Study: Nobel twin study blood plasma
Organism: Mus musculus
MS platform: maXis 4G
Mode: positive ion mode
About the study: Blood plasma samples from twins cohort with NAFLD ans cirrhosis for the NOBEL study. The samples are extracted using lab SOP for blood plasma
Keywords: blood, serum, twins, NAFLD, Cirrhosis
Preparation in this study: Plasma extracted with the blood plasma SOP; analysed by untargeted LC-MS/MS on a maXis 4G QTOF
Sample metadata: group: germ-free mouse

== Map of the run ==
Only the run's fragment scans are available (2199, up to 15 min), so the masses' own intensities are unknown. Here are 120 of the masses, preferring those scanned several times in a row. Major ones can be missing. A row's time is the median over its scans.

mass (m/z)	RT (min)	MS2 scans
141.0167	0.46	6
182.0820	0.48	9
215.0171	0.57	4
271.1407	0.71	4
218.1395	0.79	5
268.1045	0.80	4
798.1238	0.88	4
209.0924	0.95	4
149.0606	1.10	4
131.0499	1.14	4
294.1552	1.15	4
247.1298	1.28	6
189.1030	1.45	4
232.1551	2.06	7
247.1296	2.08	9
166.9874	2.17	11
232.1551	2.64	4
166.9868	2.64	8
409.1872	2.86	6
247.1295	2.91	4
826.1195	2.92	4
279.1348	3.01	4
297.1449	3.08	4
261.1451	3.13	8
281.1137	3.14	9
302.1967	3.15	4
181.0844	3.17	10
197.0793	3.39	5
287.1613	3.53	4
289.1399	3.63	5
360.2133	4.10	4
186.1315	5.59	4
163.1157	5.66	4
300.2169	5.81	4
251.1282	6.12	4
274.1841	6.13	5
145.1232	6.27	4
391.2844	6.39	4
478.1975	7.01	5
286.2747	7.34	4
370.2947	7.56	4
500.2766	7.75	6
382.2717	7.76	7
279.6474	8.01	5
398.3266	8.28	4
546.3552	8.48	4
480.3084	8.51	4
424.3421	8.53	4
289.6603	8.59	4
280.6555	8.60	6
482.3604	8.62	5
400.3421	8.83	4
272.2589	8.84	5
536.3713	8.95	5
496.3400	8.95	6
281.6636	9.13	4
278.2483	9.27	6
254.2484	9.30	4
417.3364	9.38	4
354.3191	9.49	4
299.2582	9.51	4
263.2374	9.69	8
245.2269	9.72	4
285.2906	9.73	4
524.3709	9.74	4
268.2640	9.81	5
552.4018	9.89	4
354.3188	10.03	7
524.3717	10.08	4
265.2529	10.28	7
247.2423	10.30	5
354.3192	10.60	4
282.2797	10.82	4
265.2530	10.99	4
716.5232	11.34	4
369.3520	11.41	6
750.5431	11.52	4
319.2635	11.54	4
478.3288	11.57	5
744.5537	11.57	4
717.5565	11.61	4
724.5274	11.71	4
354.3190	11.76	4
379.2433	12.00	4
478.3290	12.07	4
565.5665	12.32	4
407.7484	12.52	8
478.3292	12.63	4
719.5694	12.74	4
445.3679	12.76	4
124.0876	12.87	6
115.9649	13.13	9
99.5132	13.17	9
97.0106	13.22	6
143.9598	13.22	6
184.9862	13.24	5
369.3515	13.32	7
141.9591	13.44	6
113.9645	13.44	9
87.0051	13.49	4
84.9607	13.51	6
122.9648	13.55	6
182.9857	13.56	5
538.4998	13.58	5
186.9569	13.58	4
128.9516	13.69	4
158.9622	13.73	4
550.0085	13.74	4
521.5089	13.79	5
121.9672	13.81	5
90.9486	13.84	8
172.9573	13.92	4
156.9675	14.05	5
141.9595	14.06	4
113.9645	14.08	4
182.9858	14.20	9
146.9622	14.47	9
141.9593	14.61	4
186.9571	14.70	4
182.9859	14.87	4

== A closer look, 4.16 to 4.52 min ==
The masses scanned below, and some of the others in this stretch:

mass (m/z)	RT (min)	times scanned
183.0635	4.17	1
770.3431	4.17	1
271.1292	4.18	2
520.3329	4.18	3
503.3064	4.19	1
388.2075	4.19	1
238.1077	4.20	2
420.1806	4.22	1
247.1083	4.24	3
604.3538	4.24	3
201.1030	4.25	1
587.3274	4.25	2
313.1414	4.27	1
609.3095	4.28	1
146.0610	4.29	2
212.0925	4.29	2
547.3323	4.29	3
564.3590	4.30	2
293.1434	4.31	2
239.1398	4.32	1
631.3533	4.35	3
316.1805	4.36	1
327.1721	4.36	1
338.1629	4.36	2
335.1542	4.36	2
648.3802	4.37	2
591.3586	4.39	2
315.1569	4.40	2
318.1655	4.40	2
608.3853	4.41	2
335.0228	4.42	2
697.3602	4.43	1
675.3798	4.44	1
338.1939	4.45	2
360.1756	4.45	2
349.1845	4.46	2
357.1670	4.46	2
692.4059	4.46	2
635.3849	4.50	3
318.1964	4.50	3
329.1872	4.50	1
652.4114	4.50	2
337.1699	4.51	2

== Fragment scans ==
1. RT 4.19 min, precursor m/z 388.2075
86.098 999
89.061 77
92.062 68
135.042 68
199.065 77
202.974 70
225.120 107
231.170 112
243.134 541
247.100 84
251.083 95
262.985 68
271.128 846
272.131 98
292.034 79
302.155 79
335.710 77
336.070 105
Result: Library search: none. Formula: undetermined. Fragments with one fitting formula: 89.061 C4H9O2+.

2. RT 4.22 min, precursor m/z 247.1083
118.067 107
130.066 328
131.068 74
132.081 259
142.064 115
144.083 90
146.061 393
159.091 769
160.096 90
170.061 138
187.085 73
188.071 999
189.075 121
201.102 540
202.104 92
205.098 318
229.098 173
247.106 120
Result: [M+H]+ of N-Acetyltryptophan (C13H14N2O3); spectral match. CC(=O)NC(Cc1c[nH]c2ccccc12)C(=O)O

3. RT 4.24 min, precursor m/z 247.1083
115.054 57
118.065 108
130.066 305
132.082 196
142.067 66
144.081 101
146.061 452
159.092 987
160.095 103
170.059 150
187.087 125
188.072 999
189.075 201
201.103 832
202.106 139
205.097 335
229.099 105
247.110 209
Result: C13H14N2O3, seen as [M+H]+. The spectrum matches N-Acetyltryptophan, [nH]1cc(CC(NC(C)=O)C(=O)O)c2ccccc12 (MSI level 2).

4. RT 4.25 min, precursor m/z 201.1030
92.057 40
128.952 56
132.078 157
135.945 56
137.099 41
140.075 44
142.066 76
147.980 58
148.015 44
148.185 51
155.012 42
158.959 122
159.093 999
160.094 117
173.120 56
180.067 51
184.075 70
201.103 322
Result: Ion formula probably C12H13N2O+. This spectrum alone may not be enough to confirm it. (p = 0.73)

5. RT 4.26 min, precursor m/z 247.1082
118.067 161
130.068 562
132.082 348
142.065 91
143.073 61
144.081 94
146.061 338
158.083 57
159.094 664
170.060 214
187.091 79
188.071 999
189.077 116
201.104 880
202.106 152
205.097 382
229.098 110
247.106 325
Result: [M+CH3CN+H]+ of C11H11NO3; best candidate, uncertain: Indolelactic acid, O=C(O)C(O)Cc1c[nH]c2ccccc12. This ion alone may not settle the call. (p = 0.53)

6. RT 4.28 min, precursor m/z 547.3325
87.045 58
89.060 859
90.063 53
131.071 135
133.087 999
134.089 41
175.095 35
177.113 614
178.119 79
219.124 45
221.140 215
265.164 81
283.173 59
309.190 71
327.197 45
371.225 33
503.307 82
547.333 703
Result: The ion is C24H51O13+. (p = 0.99)

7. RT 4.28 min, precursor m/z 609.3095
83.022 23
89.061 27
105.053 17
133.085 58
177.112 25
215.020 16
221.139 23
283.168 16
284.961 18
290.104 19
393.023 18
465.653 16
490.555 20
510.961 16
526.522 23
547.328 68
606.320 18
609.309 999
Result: The ion is C26H50NaO14+. This ion alone may not settle the call.

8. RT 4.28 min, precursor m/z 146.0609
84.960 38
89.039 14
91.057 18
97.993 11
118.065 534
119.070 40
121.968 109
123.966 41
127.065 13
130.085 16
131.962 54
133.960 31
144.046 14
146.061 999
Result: The ion is C9H8NO+. (p = 0.92)

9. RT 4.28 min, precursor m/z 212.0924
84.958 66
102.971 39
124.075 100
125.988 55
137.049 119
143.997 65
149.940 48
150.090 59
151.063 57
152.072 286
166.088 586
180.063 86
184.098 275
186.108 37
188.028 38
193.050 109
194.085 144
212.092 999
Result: C10H14NO4+; most likely C10H13NO4 as [M+H]+. No structure assigned. (p = 0.71)

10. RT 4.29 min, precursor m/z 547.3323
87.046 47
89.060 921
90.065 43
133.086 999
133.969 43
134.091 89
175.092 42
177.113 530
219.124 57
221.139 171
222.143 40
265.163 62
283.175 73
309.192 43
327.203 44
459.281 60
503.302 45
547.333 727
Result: The ion is C24H51O13+. (p = 0.99) Class: Organooxygen compounds.

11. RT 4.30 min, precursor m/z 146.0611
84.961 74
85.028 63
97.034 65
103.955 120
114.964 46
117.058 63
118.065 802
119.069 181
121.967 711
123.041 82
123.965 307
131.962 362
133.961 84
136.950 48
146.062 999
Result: The ion is C9H8NO+.

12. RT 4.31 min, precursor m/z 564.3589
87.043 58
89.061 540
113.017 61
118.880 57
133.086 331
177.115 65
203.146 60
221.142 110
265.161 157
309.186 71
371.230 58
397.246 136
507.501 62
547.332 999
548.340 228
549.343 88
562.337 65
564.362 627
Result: The ion is C24H54NO13+.

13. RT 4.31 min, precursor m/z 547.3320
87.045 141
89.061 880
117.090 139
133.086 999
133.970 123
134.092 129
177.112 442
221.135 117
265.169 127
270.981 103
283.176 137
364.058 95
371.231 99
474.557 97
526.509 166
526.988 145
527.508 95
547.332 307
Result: [M+H]+ of C24H50O13, probably dodecaethylene glycol, OCCOCCOCCOCCOCCOCCOCCOCCOCCOCCOCCOCCO. (p = 0.82).
Structure candidates for C24H50O13 [M+H]+, most likely first:
  dodecaethylene glycol, OCCOCCOCCOCCOCCOCCOCCOCCOCCOCCOCCOCCO: 0.82
  OCCOCCOCCOCCOCCOCCCCOCCOCCOCCOCCOCCOO: 0.07
  something else: 0.11

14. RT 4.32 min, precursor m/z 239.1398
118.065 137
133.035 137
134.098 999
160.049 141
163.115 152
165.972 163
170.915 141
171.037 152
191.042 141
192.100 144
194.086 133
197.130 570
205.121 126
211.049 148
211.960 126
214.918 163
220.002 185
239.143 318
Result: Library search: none. Formula: undetermined. Losses from the precursor: C2H2O to 197.130.

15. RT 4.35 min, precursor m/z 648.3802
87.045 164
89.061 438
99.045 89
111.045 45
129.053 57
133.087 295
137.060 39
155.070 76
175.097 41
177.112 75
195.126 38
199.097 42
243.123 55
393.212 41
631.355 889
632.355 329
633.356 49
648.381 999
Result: The ion is C28H58NO15+. (p = 0.96)

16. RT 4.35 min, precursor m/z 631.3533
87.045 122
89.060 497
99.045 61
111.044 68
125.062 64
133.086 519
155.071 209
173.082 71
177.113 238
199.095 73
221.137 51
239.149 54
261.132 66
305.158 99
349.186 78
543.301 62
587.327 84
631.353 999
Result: C28H55O15+; most likely C28H54O15 as [M+H]+. No structure assigned. (p = 0.73).
Structure candidates for C28H54O15 [M+H]+, most likely first:
  OCCOCCOCCOCCOCCOCCOC1COC2C(OCCOCCOCCOCCOCCO)COC12 (in silico): 0.05
  O=C(O)CCCCC(=O)OCCOCCOCCOCCOCCOCCOCCOCCOCCOCCOCCO: 0.04
  O=C(CCCCC(=O)OCCOCCOCCOCCOCCOCCO)OCCOCCOCCOCCOCCO (in silico): 0.03
  something else: 0.88

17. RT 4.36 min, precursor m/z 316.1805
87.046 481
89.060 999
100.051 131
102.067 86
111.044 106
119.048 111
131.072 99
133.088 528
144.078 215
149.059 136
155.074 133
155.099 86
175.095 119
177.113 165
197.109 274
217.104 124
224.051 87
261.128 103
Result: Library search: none. Formula: undetermined. Fragments with one fitting formula: 100.051 C3H6N3O+, 89.060 C4H9O2+. Often a marker: 89.060 (polyethylene glycol unit); isomers are possible.

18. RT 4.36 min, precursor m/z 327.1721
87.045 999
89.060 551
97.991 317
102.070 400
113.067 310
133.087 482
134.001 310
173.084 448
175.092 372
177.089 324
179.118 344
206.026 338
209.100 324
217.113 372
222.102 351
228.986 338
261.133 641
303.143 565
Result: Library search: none. Formula: undetermined. Fragments with one fitting formula: 133.087 C6H13O3+, 89.060 C4H9O2+, 87.045 C4H7O2+. Often a marker: 133.087 (polyethylene glycol unit), 89.060 (polyethylene glycol unit); isomers are possible.

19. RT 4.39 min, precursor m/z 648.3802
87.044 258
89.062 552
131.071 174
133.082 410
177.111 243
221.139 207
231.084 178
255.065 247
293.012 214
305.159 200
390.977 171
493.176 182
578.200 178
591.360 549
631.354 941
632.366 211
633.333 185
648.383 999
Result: Appears at about the same time as scan 16, and the two masses fit one molecule, C28H54O15, as [M+H]+ there and [M+NH4]+ here. The ion is then C28H58NO15+.

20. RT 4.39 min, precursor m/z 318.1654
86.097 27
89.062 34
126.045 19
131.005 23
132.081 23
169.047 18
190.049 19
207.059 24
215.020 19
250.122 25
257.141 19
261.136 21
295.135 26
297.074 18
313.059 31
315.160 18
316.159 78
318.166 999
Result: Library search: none. Formula: undetermined. Fragments with one fitting formula: 132.081 C9H10N+, 86.097 C5H12N+. Often a marker: 86.097 (leucine or isoleucine immonium); isomers are possible.

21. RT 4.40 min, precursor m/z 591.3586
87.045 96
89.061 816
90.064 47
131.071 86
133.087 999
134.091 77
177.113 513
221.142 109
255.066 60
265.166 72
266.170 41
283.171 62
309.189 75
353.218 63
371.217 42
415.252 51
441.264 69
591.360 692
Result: Tentative: HO-PEG13-OH (C26H54O14, [M+H]+), OCCOCCOCCOCCOCCOCCOCCOCCOCCOCCOCCOCCOCCO, or a close isomer.

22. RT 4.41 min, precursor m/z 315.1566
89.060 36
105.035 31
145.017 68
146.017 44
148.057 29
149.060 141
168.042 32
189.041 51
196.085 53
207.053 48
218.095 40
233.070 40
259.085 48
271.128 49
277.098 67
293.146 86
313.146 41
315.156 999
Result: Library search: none. Formula: undetermined. Fragments with one fitting formula: 89.060 C4H9O2+. Often a marker: 89.060 (polyethylene glycol unit); isomers are possible.

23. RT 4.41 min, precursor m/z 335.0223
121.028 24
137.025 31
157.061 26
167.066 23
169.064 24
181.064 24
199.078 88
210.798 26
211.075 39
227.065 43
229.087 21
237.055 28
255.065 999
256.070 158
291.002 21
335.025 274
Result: Ion formula probably C15H11O7S+. This scan alone may not settle the call. (p = 0.79)

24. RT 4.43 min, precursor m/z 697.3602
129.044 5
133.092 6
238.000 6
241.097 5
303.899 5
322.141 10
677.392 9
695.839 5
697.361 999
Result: The ion is C30H58NaO16+. This ion alone may not settle the call.

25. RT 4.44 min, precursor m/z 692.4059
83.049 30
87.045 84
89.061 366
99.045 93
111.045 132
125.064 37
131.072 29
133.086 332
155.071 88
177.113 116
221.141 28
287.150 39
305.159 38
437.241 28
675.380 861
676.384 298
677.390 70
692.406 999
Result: C30H62NO16+; most likely C30H58O16 as [M+NH4]+. No structure assigned. (p = 0.92).
Structure candidates for C30H58O16 [M+NH4]+, most likely first:
  OCCOCCOCCOCCOCCOCCOC1COC2C(OCCOCCOCCOCCOCCOCCO)COC12 (in silico): 0.08
  O=C(O)CCCCC(=O)OCCOCCOCCOCCOCCOCCOCCOCCOCCOCCOCCOCCO: 0.04
  O=C(CCCCC(=O)OCCOCCOCCOCCOCCOCCO)OCCOCCOCCOCCOCCOCCO (in silico): 0.03
  something else: 0.85

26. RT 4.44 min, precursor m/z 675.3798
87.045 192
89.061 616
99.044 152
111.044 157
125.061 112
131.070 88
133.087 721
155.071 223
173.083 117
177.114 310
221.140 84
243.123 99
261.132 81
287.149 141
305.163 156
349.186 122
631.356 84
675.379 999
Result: Comes out with scan 25, and the two masses fit one molecule, C30H58O16, as [M+NH4]+ there and [M+H]+ here. That would make the ion C30H59O16+.
Structure candidates for C30H58O16 [M+H]+, most likely first:
  COCC(OC)C(OC)C(OC)C(COC1OC(COC2OC(COC)C(OC)C(OC)C2OC)C(OC)C(OC)C1OC)OC: 0.07
  COC(=O)CCOCCOCCOCCOCCOCCOCCOCCOCCOCCOCCOCCOCCC(=O)OC: 0.05
  COC(=O)CCOCCOCCOCCOCCOCCOCCOCCOCCOCCOCCOCCOCCOC(C)=O: 0.04
  O=C(O)CCCCC(=O)OCCOCCOCCOCCOCCOCCOCCOCCOCCOCCOCCOCCO: 0.04
  COCC(OC)C(OC)C(OC1OC(COC)C(OC2OC(COC)C(OC)C(OC)C2OC)C(OC)C1OC)C(COC)OC: 0.04
  something else: 0.76

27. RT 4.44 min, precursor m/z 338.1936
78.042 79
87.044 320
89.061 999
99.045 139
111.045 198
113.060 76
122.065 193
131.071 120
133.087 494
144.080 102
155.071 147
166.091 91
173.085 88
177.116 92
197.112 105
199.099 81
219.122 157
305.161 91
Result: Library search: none. Formula: undetermined. Fragments with one fitting formula: 133.087 C6H13O3+, 111.045 C6H7O2+, 89.061 C4H9O2+, 87.044 C4H7O2+. Often a marker: 133.087 (polyethylene glycol unit), 89.061 (polyethylene glycol unit); isomers are possible.

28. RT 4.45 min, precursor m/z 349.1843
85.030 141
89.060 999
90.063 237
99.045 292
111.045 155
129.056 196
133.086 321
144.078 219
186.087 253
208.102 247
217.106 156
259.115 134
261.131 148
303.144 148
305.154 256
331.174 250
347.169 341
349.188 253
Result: [M+Na]+ of C14H30O8; a weak lead is heptaethylene glycol, OCCOCCOCCOCCOCCOCCOCCO or something close to it. (p = 0.53)

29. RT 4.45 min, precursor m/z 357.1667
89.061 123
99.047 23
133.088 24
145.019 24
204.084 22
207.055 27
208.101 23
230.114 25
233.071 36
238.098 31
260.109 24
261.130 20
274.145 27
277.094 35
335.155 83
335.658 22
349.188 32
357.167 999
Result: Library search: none. Formula: undetermined. Fragments with one fitting formula: 89.061 C4H9O2+. Often a marker: 89.061 (polyethylene glycol unit); isomers are possible.

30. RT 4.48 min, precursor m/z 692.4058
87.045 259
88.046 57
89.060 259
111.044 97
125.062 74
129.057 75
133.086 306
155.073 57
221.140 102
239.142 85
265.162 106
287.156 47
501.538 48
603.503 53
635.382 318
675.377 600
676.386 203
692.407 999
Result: The ion is C30H62NO16+. This scan alone may not settle the call.

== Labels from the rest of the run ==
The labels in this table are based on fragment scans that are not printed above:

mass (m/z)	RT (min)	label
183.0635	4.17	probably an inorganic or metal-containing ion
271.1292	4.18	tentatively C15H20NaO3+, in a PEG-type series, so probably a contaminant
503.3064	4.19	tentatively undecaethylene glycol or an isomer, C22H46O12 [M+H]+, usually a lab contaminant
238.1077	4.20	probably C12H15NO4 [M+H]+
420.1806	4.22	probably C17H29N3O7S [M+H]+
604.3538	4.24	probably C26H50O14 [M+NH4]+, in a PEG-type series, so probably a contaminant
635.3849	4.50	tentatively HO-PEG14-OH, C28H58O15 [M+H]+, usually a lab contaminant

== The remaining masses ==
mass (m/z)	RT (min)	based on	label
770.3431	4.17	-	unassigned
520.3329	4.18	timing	probably [M+NH4]+ of the molecule that gives 503.3064 (tentatively undecaethylene glycol or an isomer), usually a lab contaminant
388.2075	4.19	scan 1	unassigned
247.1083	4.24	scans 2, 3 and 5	putatively N-Acetyltryptophan, C13H14N2O3 [M+H]+
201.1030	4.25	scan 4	tentatively C12H13N2O+
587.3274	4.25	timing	probably [M+H]+ of the molecule that gives 604.3538 (C26H50O14), in a PEG-type series, so probably a contaminant
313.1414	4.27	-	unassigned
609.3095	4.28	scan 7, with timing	probably [M+Na]+ of the molecule that gives 604.3538 (C26H50O14), in a PEG-type series, so probably a contaminant
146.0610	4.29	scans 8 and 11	C9H8NO+
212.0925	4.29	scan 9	probably C10H13NO4 [M+H]+
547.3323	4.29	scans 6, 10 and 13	likely dodecaethylene glycol, C24H50O13 [M+H]+, usually a lab contaminant
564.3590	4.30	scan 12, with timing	probably [M+NH4]+ of the molecule that gives 547.3323 (likely dodecaethylene glycol), usually a lab contaminant
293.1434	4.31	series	probably a PEG-type polymer or detergent, in a series with steps of C2H4O
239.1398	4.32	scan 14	unassigned
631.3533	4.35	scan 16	probably C28H54O15 [M+H]+, in a PEG-type series, so probably a contaminant
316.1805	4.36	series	probably a PEG-type polymer or detergent, in a series with steps of C2H4O
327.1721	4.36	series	probably a PEG-type polymer or detergent, in a series with steps of C2H4O
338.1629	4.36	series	probably a PEG-type polymer or detergent, in a series with steps of C2H4O
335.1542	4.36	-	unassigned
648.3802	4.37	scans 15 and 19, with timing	probably [M+NH4]+ of the molecule that gives 631.3533 (C28H54O15), in a PEG-type series, so probably a contaminant
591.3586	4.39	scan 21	tentatively HO-PEG13-OH or an isomer, C26H54O14 [M+H]+, usually a lab contaminant
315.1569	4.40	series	probably a PEG-type polymer or detergent, in a series with steps of C2H4O
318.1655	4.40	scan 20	unassigned
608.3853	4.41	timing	probably [M+NH4]+ of the molecule that gives 591.3586 (tentatively HO-PEG13-OH or an isomer), usually a lab contaminant
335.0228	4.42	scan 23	tentatively C15H11O7S+
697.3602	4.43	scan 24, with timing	probably [M+Na]+ of the molecule that gives 692.4059 (C30H58O16), in a PEG-type series, so probably a contaminant
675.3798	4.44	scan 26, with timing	tentatively C30H59O16+, though it may just be [2M+Na]+ of the molecule that gives 349.1845 (tentatively heptaethylene glycol or an isomer), usually a lab contaminant
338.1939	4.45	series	probably a PEG-type polymer or detergent, in a series with steps of C2H4O
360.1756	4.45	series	probably a PEG-type polymer or detergent, in a series with steps of C2H4O
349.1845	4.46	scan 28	tentatively heptaethylene glycol or an isomer, C14H30O8 [M+Na]+, usually a lab contaminant
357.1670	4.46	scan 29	unassigned
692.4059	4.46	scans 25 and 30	probably C30H58O16 [M+NH4]+, in a PEG-type series, so probably a contaminant
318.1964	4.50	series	probably a PEG-type polymer or detergent, in a series with steps of C2H4O
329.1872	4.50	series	probably a PEG-type polymer or detergent, in a series with steps of C2H4O
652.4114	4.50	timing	probably [M+NH4]+ of the molecule that gives 635.3849 (tentatively HO-PEG14-OH), usually a lab contaminant
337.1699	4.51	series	probably a PEG-type polymer or detergent, in a series with steps of C2H4O

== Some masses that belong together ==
- At 4.19 min, 2 masses probably come from one molecule, tentatively undecaethylene glycol or an isomer (C22H46O12), usually a lab contaminant: 503.3064 [M+H]+ and 520.3329 [M+NH4]+.
- At 4.24 min, 3 masses probably come from one molecule, C26H50O14, in a PEG-type series, so probably a contaminant: 604.3538 [M+NH4]+, 587.3274 [M+H]+ and 609.3095 [M+Na]+.
- At 4.29 min, 2 masses probably come from one molecule, likely dodecaethylene glycol (C24H50O13), usually a lab contaminant: 547.3323 [M+H]+ and 564.3590 [M+NH4]+.
- At 4.35 min, 2 masses probably come from one molecule, C28H54O15, in a PEG-type series, so probably a contaminant: 631.3533 [M+H]+ and 648.3802 [M+NH4]+.
- At 4.39 min, 2 masses probably come from one molecule, tentatively HO-PEG13-OH or an isomer (C26H54O14), usually a lab contaminant: 591.3586 [M+H]+ and 608.3853 [M+NH4]+.
- At 4.46 min, 2 masses probably come from one molecule, C30H58O16, in a PEG-type series, so probably a contaminant: 692.4059 [M+NH4]+ and 697.3602 [M+Na]+.
- At 4.50 min, 2 masses probably come from one molecule, tentatively HO-PEG14-OH (C28H58O15), usually a lab contaminant: 635.3849 [M+H]+ and 652.4114 [M+NH4]+.